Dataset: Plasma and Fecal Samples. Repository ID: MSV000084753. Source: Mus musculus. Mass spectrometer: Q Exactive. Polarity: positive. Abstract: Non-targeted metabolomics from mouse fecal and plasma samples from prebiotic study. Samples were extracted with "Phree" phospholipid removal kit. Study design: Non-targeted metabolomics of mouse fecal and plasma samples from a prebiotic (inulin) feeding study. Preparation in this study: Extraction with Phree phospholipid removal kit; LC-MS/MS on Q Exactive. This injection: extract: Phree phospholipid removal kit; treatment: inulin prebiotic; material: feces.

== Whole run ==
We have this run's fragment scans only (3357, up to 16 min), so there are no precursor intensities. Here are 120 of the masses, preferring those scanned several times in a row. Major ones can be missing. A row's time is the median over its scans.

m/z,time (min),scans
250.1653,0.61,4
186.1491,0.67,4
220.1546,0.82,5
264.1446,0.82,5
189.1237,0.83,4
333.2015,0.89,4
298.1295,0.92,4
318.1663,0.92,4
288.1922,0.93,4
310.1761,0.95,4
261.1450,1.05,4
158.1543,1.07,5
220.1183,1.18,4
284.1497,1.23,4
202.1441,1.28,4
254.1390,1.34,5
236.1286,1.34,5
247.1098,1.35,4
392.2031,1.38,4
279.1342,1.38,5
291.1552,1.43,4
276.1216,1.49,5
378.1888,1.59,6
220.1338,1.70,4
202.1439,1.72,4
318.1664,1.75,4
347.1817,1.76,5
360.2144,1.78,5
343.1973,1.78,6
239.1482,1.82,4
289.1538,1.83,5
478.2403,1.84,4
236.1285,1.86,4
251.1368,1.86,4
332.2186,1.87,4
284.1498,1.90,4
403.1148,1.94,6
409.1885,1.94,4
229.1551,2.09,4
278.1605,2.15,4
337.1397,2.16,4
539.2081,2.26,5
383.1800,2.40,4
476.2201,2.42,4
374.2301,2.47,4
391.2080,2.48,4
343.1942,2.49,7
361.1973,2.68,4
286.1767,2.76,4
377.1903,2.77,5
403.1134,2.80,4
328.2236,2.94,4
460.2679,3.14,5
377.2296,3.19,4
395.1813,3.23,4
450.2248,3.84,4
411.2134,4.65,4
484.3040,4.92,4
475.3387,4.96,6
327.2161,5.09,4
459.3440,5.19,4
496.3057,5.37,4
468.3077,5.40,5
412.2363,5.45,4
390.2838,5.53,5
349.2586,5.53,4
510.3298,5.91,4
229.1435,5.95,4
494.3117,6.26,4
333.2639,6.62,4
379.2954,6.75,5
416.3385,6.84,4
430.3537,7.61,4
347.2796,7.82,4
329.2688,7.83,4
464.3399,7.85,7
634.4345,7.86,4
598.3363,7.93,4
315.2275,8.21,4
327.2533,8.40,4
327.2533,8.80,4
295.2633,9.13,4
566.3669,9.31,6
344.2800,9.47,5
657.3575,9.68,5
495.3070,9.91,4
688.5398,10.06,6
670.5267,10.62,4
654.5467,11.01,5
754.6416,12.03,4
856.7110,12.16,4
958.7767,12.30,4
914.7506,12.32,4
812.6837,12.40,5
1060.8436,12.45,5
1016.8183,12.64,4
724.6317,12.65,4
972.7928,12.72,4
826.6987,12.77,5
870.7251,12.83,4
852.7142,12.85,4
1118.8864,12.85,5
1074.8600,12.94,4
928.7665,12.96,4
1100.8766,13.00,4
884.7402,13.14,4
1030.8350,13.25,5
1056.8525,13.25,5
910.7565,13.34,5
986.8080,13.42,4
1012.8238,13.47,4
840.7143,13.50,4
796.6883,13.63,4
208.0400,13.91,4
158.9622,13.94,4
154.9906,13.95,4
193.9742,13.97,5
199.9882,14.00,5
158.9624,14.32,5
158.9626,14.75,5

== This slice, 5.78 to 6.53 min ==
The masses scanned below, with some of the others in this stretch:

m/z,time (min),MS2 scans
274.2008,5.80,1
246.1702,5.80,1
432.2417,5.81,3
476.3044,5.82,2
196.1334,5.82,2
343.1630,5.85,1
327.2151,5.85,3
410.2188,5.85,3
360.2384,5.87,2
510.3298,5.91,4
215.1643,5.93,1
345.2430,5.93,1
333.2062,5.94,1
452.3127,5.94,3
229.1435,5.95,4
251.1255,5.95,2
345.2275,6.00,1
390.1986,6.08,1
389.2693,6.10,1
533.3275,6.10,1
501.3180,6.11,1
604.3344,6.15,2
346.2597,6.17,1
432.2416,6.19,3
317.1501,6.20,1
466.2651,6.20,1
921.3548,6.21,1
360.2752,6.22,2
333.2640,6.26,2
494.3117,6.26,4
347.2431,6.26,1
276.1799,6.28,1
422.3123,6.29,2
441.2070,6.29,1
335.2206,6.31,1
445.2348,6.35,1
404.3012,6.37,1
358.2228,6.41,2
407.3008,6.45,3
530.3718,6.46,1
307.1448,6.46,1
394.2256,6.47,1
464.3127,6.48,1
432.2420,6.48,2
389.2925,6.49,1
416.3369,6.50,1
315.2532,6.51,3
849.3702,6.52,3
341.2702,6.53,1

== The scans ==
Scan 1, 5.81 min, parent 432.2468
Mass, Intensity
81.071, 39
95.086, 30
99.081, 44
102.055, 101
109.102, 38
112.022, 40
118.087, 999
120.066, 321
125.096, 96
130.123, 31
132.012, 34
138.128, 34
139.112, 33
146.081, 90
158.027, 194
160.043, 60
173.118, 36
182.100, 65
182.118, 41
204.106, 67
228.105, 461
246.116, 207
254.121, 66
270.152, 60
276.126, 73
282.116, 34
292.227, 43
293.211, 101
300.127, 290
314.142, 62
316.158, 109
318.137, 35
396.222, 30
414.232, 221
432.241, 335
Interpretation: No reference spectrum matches. No confident formula. Small ions: 146.081 C6H12NO3+, 125.096 C8H13O+, 120.066 C4H10NO3+, 118.087 C5H12NO2+, 102.055 C4H8NO2+.

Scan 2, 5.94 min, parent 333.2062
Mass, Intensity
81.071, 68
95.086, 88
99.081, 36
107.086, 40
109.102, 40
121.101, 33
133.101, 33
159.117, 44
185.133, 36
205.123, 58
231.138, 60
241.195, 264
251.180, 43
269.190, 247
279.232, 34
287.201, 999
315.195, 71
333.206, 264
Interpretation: Ion C20H29O4+, likely [M+H]+ of C20H28O4; structure open.
Chance of each structure for C20H28O4 [M+H]+:
- 0.12 pinusolidic acid, C=C1CCC2C(C)(C(=O)O)CCCC2(C)C1CCC1=CCOC1=O
- 0.88 something else
Peak formulas, by exact mass:
- 81.071 C6H9+
- 95.086 C7H11+
- 107.086 C8H11+
- 109.102 C8H13+
- 159.117 C12H15+ (loss of C8H14O4)
- 205.123 C13H17O2+ (loss of C7H12O2)
- 231.138 C15H19O2+ (loss of C5H10O2)
- 241.195 C18H25+ (loss of C2H4O4)
- 251.180 C19H23+
- 269.190 C19H25O+ (loss of CH2O2 + H2O)
- 287.201 C19H27O2+ (loss of CH2O2)
- 315.195 C20H27O3+ (loss of H2O)
- 333.206 precursor

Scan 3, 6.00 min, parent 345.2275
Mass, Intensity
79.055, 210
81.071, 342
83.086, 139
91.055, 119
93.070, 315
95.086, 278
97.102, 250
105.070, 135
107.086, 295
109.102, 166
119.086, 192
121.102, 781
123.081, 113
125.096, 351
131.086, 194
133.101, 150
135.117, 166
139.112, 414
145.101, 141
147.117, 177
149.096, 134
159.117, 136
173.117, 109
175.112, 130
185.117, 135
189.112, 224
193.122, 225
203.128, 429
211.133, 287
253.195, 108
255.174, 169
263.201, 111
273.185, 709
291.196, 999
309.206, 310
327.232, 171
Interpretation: Ion C18H33O6+, likely [M+H]+ of C18H32O6; structure open.
Chance of each structure for C18H32O6 [M+H]+:
- 0.13 delta14-9-PhytoF, CCC(O)C=CC(O)C1CC(O)C(CCCCCCCC(=O)O)O1
- 0.08 FA 18:2+4O, CCC(O)C1CC(O)C(C=CC(O)CCCCCCCC(=O)O)O1
- 0.06 delta10-13-PhytoF, CCC1OC(C(O)C=CC(O)CCCCCCCC(=O)O)CC1O
- 0.04 delta14-10-PhytoF, CCC(O)C=CC1OC(C(O)CCCCCCCC(=O)O)CC1O
- 0.69 something else
Peak formulas, by exact mass:
- 79.055 C6H7+
- 81.071 C6H9+
- 83.086 C6H11+
- 91.055 C7H7+
- 93.070 C7H9+
- 95.086 C7H11+
- 97.102 C7H13+
- 105.070 C8H9+
- 107.086 C8H11+
- 109.102 C8H13+
- 119.086 C9H11+
- 121.102 C9H13+
- 123.081 C8H11O+
- 125.096 C8H13O+
- 131.086 C10H11+
- 133.101 C10H13+
- 135.117 C10H15+
- 139.112 C9H15O+
- 145.101 C11H13+
- 147.117 C11H15+
- 149.096 C10H13O+
- 159.117 C12H15+
- 173.117 C9H17O3+ (loss of C9H16O3)
- 175.112 C12H15O+
- 185.117 C10H17O3+ (loss of C8H16O3)
- 189.112 C9H17O4+ (loss of C9H16O2)
- 203.128 C10H19O4+ (loss of C8H14O2)
- 211.133 C12H19O3+ (loss of C6H14O3)
- 255.174 C18H23O+
- 263.201 C17H27O2+
- 273.185 C18H25O2+
- 291.196 C18H27O3+ (loss of 3 H2O)
- 309.206 C18H29O4+ (loss of 2 H2O)

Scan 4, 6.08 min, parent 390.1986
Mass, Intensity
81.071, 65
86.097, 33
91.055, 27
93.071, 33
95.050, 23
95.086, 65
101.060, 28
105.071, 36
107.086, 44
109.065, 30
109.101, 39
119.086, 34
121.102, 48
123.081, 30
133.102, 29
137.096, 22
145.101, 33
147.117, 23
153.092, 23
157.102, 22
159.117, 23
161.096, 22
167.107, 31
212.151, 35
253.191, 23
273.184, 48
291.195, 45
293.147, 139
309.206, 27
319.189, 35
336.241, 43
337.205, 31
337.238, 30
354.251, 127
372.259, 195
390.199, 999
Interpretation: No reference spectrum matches. No confident formula. Small ions: 159.117 C12H15+, 157.102 C12H13+, 147.117 C11H15+, 145.101 C11H13+, 133.102 C10H13+, 123.081 C8H11O+, 121.102 C9H13+, 119.086 C9H11+, 109.101 C8H13+, 109.065 C7H9O+, 107.086 C8H11+, 105.071 C8H9+, 101.060 C5H9O2+, 95.086 C7H11+, 95.050 C6H7O+, 93.071 C7H9+, 91.055 C7H7+, 86.097 C5H12N+, 81.071 C6H9+.

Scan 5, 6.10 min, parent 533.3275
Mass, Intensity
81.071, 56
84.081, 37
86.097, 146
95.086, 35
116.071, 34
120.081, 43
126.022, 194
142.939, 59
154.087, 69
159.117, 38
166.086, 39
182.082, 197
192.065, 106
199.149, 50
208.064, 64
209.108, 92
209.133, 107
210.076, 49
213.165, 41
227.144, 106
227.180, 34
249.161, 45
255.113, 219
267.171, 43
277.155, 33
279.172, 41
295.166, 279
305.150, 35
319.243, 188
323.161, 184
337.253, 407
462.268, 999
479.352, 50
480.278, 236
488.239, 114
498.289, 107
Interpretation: Taurocholic acid, CC(CCC(=O)NCCS(=O)(=O)O)C1CCC2C3C(O)CC4CC(O)CCC4(C)C3CC(O)C12C or a close isomer (C26H45NO7S, [M+NH4]+). Likely class: Steroids and steroid derivatives.
Chance of each structure for C26H45NO7S [M+NH4]+:
- 0.48 Taurocholic acid, CC(CCC(=O)NCCS(=O)(=O)O)C1CCC2C3C(O)CC4CC(O)CCC4(C)C3CC(O)C12C
- 0.14 CC(CCC(=O)NCCS(=O)(=O)O)C1CCC2C3(O)CCC4CC(O)CCC4(C)C3CC(O)C12C
- 0.06 CC(CCC(=O)NCCS(=O)(=O)O)C1CCC2(O)C3C(O)CC4CC(O)CCC4(C)C3CCC12C
- 0.05 CC1CC(O)CC2CC(O)C3C(CC(O)C4(C)C(C(C)CCC(=O)NCCS(=O)(=O)O)CCC34)C12
- 0.04 CC(CCC(=O)NCCS(=O)(=O)O)C1C(O)CC2C3C(O)CC4CC(O)CCC4(C)C3CCC21C
- 0.23 something else
Peak formulas, by exact mass:
- 81.071 C6H9+
- 86.097 C5H12N+
- 120.081 C8H10N+
- 126.022 C2H8NO3S+
- 154.087 C8H12NO2+
- 182.082 C9H12NO3+
- 192.065 C10H10NO3+
- 199.149 C15H19+
- 208.064 C7H14NO4S+
- 209.108 C14H13N2+
- 210.076 C10H12NO4+
- 213.165 C16H21+
- 227.144 C16H19O+
- 249.161 C14H21N2O2+
- 255.113 C15H15N2O2+
- 267.171 C14H23N2O3+
- 279.172 C15H23N2O3+
- 295.166 C15H23N2O4+
- 462.268 C26H40NO4S+
- 480.278 C26H42NO5S+ (loss of 2 H2O + NH3)
- 498.289 C26H44NO6S+ (loss of H2O + NH3)

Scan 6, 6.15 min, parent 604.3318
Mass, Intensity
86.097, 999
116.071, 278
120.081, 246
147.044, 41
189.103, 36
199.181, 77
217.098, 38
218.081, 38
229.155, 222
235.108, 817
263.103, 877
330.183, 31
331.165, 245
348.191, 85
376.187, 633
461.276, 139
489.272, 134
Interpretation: Ion C30H46N5O8+, likely [M+H]+ of C30H45N5O8; structure open. Likely class: Polypeptides.
Peak formulas, by exact mass:
- 86.097 C5H12N+
- 116.071 C5H10NO2+
- 120.081 C8H10N+
- 147.044 C9H7O2+
- 199.181 C11H23N2O+
- 229.155 C11H21N2O3+
- 235.108 C12H15N2O3+
- 263.103 C13H15N2O4+
- 331.165 C18H23N2O4+
- 348.191 C18H26N3O4+
- 376.187 C19H26N3O5+
- 461.276 C24H37N4O5+ (loss of C6H9NO3)
- 489.272 C25H37N4O6+ (loss of C5H9NO2)

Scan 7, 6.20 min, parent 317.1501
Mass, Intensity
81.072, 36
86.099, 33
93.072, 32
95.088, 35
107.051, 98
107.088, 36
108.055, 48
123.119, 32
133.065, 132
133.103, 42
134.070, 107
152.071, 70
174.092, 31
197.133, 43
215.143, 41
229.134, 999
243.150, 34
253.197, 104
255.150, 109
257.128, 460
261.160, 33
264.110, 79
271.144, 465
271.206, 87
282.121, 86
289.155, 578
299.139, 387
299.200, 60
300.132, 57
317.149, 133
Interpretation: Ion C17H21N2O4+, likely [M+H]+ of C17H20N2O4; structure open. Likely class: Tetrapyrroles and derivatives.
Chance of each structure for C17H20N2O4 [M+H]+:
- 0.11 CCC1=C(C)C(=O)NC1=Cc1[nH]c(C=O)c(CCC(=O)O)c1C (in silico)
- 0.05 CCC1=C(C)C(=Cc2[nH]c(C=O)c(CCC(=O)O)c2C)NC1=O (in silico)
- 0.84 something else
Peak formulas, by exact mass:
- 133.065 C9H9O+ (loss of C8H12N2O3)
- 152.071 C8H10NO2+ (loss of C9H11NO2)
- 197.133 C15H17+ (loss of C2H4N2O4)
- 215.143 C15H19O+ (loss of C2H2N2O3)
- 229.134 C14H17N2O+ (loss of C3H4O3)
- 255.150 C16H19N2O+ (loss of CH2O3)
- 257.128 C15H17N2O2+ (loss of C2H4O2)
- 271.144 C16H19N2O2+ (loss of CH2O2)
- 289.155 C16H21N2O3+ (loss of CO)
- 299.139 C17H19N2O3+ (loss of H2O)
- 317.149 precursor

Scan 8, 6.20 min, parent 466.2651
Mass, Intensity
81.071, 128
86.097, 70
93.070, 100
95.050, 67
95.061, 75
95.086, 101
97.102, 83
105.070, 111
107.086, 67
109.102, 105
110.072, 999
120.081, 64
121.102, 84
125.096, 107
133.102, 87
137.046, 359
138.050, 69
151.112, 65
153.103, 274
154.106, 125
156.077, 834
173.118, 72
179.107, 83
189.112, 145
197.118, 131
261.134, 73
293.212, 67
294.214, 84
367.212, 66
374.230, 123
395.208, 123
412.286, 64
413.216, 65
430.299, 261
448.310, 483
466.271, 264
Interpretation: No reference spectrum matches. No confident formula. Small ions: 173.118 C9H17O3+, 156.077 C6H10N3O2+, 133.102 C10H13+, 125.096 C8H13O+, 121.102 C9H13+, 120.081 C8H10N+, 109.102 C8H13+, 107.086 C8H11+, 105.070 C8H9+, 97.102 C7H13+, 95.086 C7H11+, 95.061 C5H7N2+, 95.050 C6H7O+, 93.070 C7H9+, 86.097 C5H12N+, 81.071 C6H9+.

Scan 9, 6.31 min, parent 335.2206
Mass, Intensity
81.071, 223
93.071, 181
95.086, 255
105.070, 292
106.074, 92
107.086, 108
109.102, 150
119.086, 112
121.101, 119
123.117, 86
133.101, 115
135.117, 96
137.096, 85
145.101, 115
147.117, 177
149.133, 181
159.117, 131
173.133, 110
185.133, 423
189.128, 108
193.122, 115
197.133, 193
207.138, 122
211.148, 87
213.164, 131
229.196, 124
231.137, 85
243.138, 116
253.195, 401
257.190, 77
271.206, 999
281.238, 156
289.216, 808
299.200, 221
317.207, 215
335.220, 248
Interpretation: Ion C20H31O4+, likely [M+H]+ of C20H30O4; structure open.
Chance of each structure for C20H30O4 [M+H]+:
- 0.08 Agathic acid, C=C1CCC2C(C)(C(=O)O)CCCC2(C)C1CCC(C)=CC(=O)O
- 0.08 C=CC1(C)CC(O)C2(CCC3C(C)(C(=O)O)CCCC3(C)C2=O)C1
- 0.07 CC1(C(=O)O)CCCC2(C)C3CCC4CC3(CCC12)CC4C(=O)O
- 0.77 something else
Peak formulas, by exact mass:
- 81.071 C6H9+
- 93.071 C7H9+
- 95.086 C7H11+
- 105.070 C8H9+
- 107.086 C8H11+
- 109.102 C8H13+
- 119.086 C9H11+
- 121.101 C9H13+
- 123.117 C9H15+
- 133.101 C10H13+
- 135.117 C10H15+
- 137.096 C9H13O+ (loss of C11H18O3)
- 145.101 C11H13+ (loss of C9H18O4)
- 147.117 C11H15+ (loss of C9H16O4)
- 149.133 C11H17+ (loss of C9H14O4)
- 159.117 C12H15+ (loss of C8H16O4)
- 173.133 C13H17+ (loss of C7H14O4)
- 185.133 C14H17+ (loss of C6H14O4)
- 189.128 C13H17O+ (loss of C7H14O3)
- 193.122 C12H17O2+ (loss of C8H14O2)
- 207.138 C13H19O2+ (loss of C7H12O2)
- 213.164 C16H21+ (loss of C4H10O4)
- 229.196 C17H25+ (loss of C3H6O4)
- 231.137 C15H19O2+ (loss of C5H12O2)
- 253.195 C19H25+
- 257.190 C18H25O+ (loss of C2H6O3)
- 271.206 C19H27O+ (loss of CH2O2 + H2O)
- 289.216 C19H29O2+ (loss of CH2O2)
- 299.200 C20H27O2+ (loss of 2 H2O)
- 335.220 precursor

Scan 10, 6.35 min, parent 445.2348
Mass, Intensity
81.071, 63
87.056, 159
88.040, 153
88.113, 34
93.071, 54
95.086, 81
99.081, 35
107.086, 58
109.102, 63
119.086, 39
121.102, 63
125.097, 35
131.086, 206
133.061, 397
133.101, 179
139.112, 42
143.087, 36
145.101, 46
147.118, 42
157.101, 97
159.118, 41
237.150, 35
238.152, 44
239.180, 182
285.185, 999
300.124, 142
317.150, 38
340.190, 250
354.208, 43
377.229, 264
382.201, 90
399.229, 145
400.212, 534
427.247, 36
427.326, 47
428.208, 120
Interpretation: Ion C24H33N2O6+, likely [M+H]+ of C24H32N2O6; structure open.
Peak formulas, by exact mass:
- 81.071 C6H9+
- 87.056 C3H7N2O+
- 88.040 C3H6NO2+
- 93.071 C7H9+
- 95.086 C7H11+
- 107.086 C8H11+
- 109.102 C8H13+
- 121.102 C9H13+
- 131.086 C10H11+
- 133.061 C4H9N2O3+
- 133.101 C10H13+
- 139.112 C9H15O+
- 145.101 C11H13+
- 147.118 C11H15+
- 157.101 C12H13+
- 159.118 C12H15+
- 239.180 C18H23+
- 285.185 C19H25O2+ (loss of C5H8N2O4)
- 300.124 C17H18NO4+ (loss of C7H15NO2)
- 340.190 C21H26NO3+ (loss of C3H7NO3)
- 354.208 C22H28NO3+ (loss of C2H5NO3)
- 382.201 C23H28NO4+ (loss of CH5NO2)
- 399.229 C23H31N2O4+ (loss of CH2O2)
- 400.212 C23H30NO5+ (loss of CH3NO)
- 428.208 C24H30NO6+ (loss of NH3)

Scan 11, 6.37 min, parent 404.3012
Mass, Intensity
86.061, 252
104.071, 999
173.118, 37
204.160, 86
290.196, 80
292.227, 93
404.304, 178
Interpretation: The ion is C21H42NO6+. This ion alone may not settle the call.
Peak formulas, by exact mass:
- 86.061 C4H8NO+
- 104.071 C4H10NO2+
- 204.160 C10H22NO3+
- 290.196 C14H28NO5+ (loss of C7H14O)
- 292.227 C18H30NO2+
- 404.304 precursor

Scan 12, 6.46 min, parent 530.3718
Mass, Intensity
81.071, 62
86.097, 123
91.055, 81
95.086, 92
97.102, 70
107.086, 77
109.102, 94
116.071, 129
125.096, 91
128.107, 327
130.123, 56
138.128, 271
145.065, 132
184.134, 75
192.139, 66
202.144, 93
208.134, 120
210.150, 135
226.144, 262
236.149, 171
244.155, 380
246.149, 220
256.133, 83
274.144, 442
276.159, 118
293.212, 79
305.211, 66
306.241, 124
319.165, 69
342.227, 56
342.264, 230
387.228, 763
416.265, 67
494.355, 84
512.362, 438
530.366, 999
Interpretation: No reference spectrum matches. Tentative formulas, best first: C28H52NO8+ 0.53. The first would be C28H51NO8 as [M+H]+. If C28H52NO8+: assigned product ions: 512.362 C28H50NO7+, 416.265 C21H38NO7+, 342.264 C19H36NO4+, 342.227 C18H32NO5+, 293.212 C18H29O3+, 276.159 C16H22NO3+, 274.144 C16H20NO3+, 256.133 C16H18NO2+, 246.149 C15H20NO2+, 244.155 C12H22NO4+, 236.149 C10H22NO5+, 226.144 C12H20NO3+, 210.150 C12H20NO2+, 208.134 C12H18NO2+, 202.144 C10H20NO3+, 192.139 C12H18NO+, 184.134 C10H18NO2+, 145.065 C10H9O+, 138.128 C9H16N+, 130.123 C7H16NO+, 128.107 C7H14NO+, 125.096 C8H13O+, 116.071 C5H10NO2+, 109.102 C8H13+, 107.086 C8H11+, 97.102 C7H13+, 95.086 C7H11+, 91.055 C7H7+, 86.097 C5H12N+, 81.071 C6H9+. Precursor loses H2O to 512.362.

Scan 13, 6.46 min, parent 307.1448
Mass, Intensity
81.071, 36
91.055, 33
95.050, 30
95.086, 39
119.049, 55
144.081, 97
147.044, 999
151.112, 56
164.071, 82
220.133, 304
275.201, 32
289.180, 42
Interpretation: Ion C19H19N2O2+, likely [M+H]+ of C19H18N2O2; structure open. Likely class: Indoles and derivatives.
Chance of each structure for C19H18N2O2 [M+H]+:
- 0.51 O=C(C=Cc1ccc(O)cc1)NCCc1c[nH]c2ccccc12
- 0.06 O=C(C=Cc1ccc(O)cc1)NCCc1cc2ccccc2[nH]1
- 0.43 something else
Peak formulas, by exact mass:
- 119.049 C8H7O+ (loss of C11H12N2O)
- 144.081 C10H10N+ (loss of C9H9NO2)
- 147.044 C9H7O2+ (loss of C10H12N2)
- 164.071 C9H10NO2+ (loss of C10H9N)

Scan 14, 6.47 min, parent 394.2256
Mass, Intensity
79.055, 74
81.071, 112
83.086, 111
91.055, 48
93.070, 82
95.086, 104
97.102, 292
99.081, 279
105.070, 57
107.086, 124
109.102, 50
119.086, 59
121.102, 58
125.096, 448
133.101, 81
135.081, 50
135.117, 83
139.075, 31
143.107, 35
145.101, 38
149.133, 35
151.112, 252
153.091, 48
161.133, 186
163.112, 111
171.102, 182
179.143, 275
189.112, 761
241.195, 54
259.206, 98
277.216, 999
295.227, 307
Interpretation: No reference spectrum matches. No confident formula. Small ions: 161.133 C12H17+, 135.117 C10H15+, 133.101 C10H13+, 125.096 C8H13O+, 121.102 C9H13+, 119.086 C9H11+, 109.102 C8H13+, 107.086 C8H11+, 105.070 C8H9+, 99.081 C6H11O+, 97.102 C7H13+, 95.086 C7H11+, 93.070 C7H9+, 83.086 C6H11+, 81.071 C6H9+, 79.055 C6H7+.

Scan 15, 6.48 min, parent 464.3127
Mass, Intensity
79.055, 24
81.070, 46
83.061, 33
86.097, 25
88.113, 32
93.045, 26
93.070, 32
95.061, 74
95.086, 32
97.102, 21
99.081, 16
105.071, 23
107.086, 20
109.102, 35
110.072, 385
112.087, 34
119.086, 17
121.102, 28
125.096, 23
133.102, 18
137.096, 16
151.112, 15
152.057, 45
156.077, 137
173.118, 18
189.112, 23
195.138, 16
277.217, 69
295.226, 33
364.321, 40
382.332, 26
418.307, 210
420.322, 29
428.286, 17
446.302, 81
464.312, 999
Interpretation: The ion is C25H42N3O5+. Likely class: Carboxylic acids and derivatives. A better scan would help confirm this.
Peak formulas, by exact mass:
- 79.055 C6H7+
- 81.070 C6H9+
- 83.061 C4H7N2+
- 86.097 C5H12N+
- 88.113 C5H14N+
- 93.045 C5H5N2+
- 93.070 C7H9+
- 95.061 C5H7N2+
- 95.086 C7H11+
- 97.102 C7H13+
- 99.081 C6H11O+
- 105.071 C8H9+
- 107.086 C8H11+
- 109.102 C8H13+
- 110.072 C5H8N3+
- 112.087 C5H10N3+
- 119.086 C9H11+
- 121.102 C9H13+
- 125.096 C8H13O+
- 133.102 C10H13+
- 137.096 C9H13O+
- 156.077 C6H10N3O2+
- 173.118 C9H17O3+
- 189.112 C9H17O4+
- 195.138 C12H19O2+
- 277.217 C18H29O2+ (loss of C7H13N3O3)
- 364.321 C23H42NO2+ (loss of C2N2O3)
- 418.307 C24H40N3O3+ (loss of CH2O2)
- 420.322 C24H42N3O3+ (loss of CO2)
- 446.302 C25H40N3O4+ (loss of H2O)
- 464.312 precursor

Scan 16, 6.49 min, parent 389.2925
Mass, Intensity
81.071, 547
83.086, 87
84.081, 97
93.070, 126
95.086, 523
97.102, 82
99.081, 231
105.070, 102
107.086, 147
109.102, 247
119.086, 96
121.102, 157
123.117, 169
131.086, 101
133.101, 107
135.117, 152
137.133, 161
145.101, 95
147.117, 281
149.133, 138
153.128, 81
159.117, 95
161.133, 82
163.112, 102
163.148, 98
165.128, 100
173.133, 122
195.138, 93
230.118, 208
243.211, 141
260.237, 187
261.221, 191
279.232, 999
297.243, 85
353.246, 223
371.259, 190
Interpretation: Ion C21H41O6+, likely [M+H]+ of C21H40O6; structure open.
Peak formulas, by exact mass:
- 81.071 C6H9+
- 83.086 C6H11+
- 93.070 C7H9+
- 95.086 C7H11+
- 97.102 C7H13+
- 99.081 C6H11O+
- 105.070 C8H9+
- 107.086 C8H11+
- 109.102 C8H13+
- 119.086 C9H11+
- 121.102 C9H13+
- 123.117 C9H15+
- 131.086 C10H11+
- 133.101 C10H13+
- 135.117 C10H15+
- 137.133 C10H17+
- 145.101 C11H13+
- 147.117 C11H15+
- 149.133 C11H17+
- 153.128 C10H17O+
- 159.117 C12H15+
- 161.133 C12H17+
- 163.112 C11H15O+
- 163.148 C12H19+
- 165.128 C11H17O+
- 173.133 C13H17+
- 195.138 C12H19O2+
- 243.211 C18H27+
- 261.221 C18H29O+
- 279.232 C18H31O2+
- 297.243 C18H33O3+ (loss of C3H8O3)

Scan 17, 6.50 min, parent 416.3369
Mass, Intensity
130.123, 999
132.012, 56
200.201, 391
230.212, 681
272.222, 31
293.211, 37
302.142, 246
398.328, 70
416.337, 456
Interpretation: Ion C23H46NO5+; neutral C23H45NO5, RDBE 2; structure open.
Peak formulas, by exact mass:
- 130.123 C7H16NO+
- 200.201 C12H26NO+
- 230.212 C13H28NO2+ (loss of C10H18O3)
- 398.328 C23H44NO4+ (loss of H2O)
- 416.337 precursor

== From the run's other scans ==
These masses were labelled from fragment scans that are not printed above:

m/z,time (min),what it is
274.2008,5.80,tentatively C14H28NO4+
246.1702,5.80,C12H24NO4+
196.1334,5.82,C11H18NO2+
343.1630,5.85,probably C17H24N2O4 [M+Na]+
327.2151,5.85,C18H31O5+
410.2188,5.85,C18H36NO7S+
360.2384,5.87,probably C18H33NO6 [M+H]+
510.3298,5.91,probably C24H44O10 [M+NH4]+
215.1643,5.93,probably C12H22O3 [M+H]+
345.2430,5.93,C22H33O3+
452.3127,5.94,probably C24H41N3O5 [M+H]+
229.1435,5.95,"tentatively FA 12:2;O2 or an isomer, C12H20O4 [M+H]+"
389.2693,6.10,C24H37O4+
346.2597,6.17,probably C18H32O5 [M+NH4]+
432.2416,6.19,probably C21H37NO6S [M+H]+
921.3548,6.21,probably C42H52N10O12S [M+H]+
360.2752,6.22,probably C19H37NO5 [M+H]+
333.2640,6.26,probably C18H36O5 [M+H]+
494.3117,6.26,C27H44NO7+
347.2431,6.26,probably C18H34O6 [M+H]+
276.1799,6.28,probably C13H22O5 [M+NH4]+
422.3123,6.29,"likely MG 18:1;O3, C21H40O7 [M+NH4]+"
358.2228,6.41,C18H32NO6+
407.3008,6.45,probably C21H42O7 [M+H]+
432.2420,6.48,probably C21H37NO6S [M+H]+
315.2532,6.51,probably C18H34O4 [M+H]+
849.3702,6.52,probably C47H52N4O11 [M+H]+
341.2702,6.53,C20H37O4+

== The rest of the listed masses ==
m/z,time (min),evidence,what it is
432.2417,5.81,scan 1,unlabelled
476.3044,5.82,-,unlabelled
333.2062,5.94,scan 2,probably C20H28O4 [M+H]+
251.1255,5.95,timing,probably [M+Na]+ of the molecule that gives 229.1435 (tentatively FA 12:2;O2 or an isomer)
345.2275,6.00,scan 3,probably C18H32O6 [M+H]+
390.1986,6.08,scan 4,unlabelled
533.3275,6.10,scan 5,"Taurocholic acid or an isomer, C26H45NO7S [M+NH4]+"
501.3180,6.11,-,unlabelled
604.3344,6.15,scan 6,probably C30H45N5O8 [M+H]+
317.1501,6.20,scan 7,probably C17H20N2O4 [M+H]+
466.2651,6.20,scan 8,unlabelled
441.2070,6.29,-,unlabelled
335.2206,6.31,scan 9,probably C20H30O4 [M+H]+
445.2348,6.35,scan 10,probably C24H32N2O6 [M+H]+
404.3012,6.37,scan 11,probably C21H42NO6+
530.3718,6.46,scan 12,unlabelled
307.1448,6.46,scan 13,probably C19H18N2O2 [M+H]+
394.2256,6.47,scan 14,unlabelled
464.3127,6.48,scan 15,probably C25H42N3O5+
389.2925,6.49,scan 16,probably C21H40O6 [M+H]+
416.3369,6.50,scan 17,C23H46NO5+

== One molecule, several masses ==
- At 5.95 min, 2 masses probably come from one molecule, tentatively FA 12:2;O2 or an isomer (C12H20O4): 229.1435 [M+H]+ and 251.1255 [M+Na]+.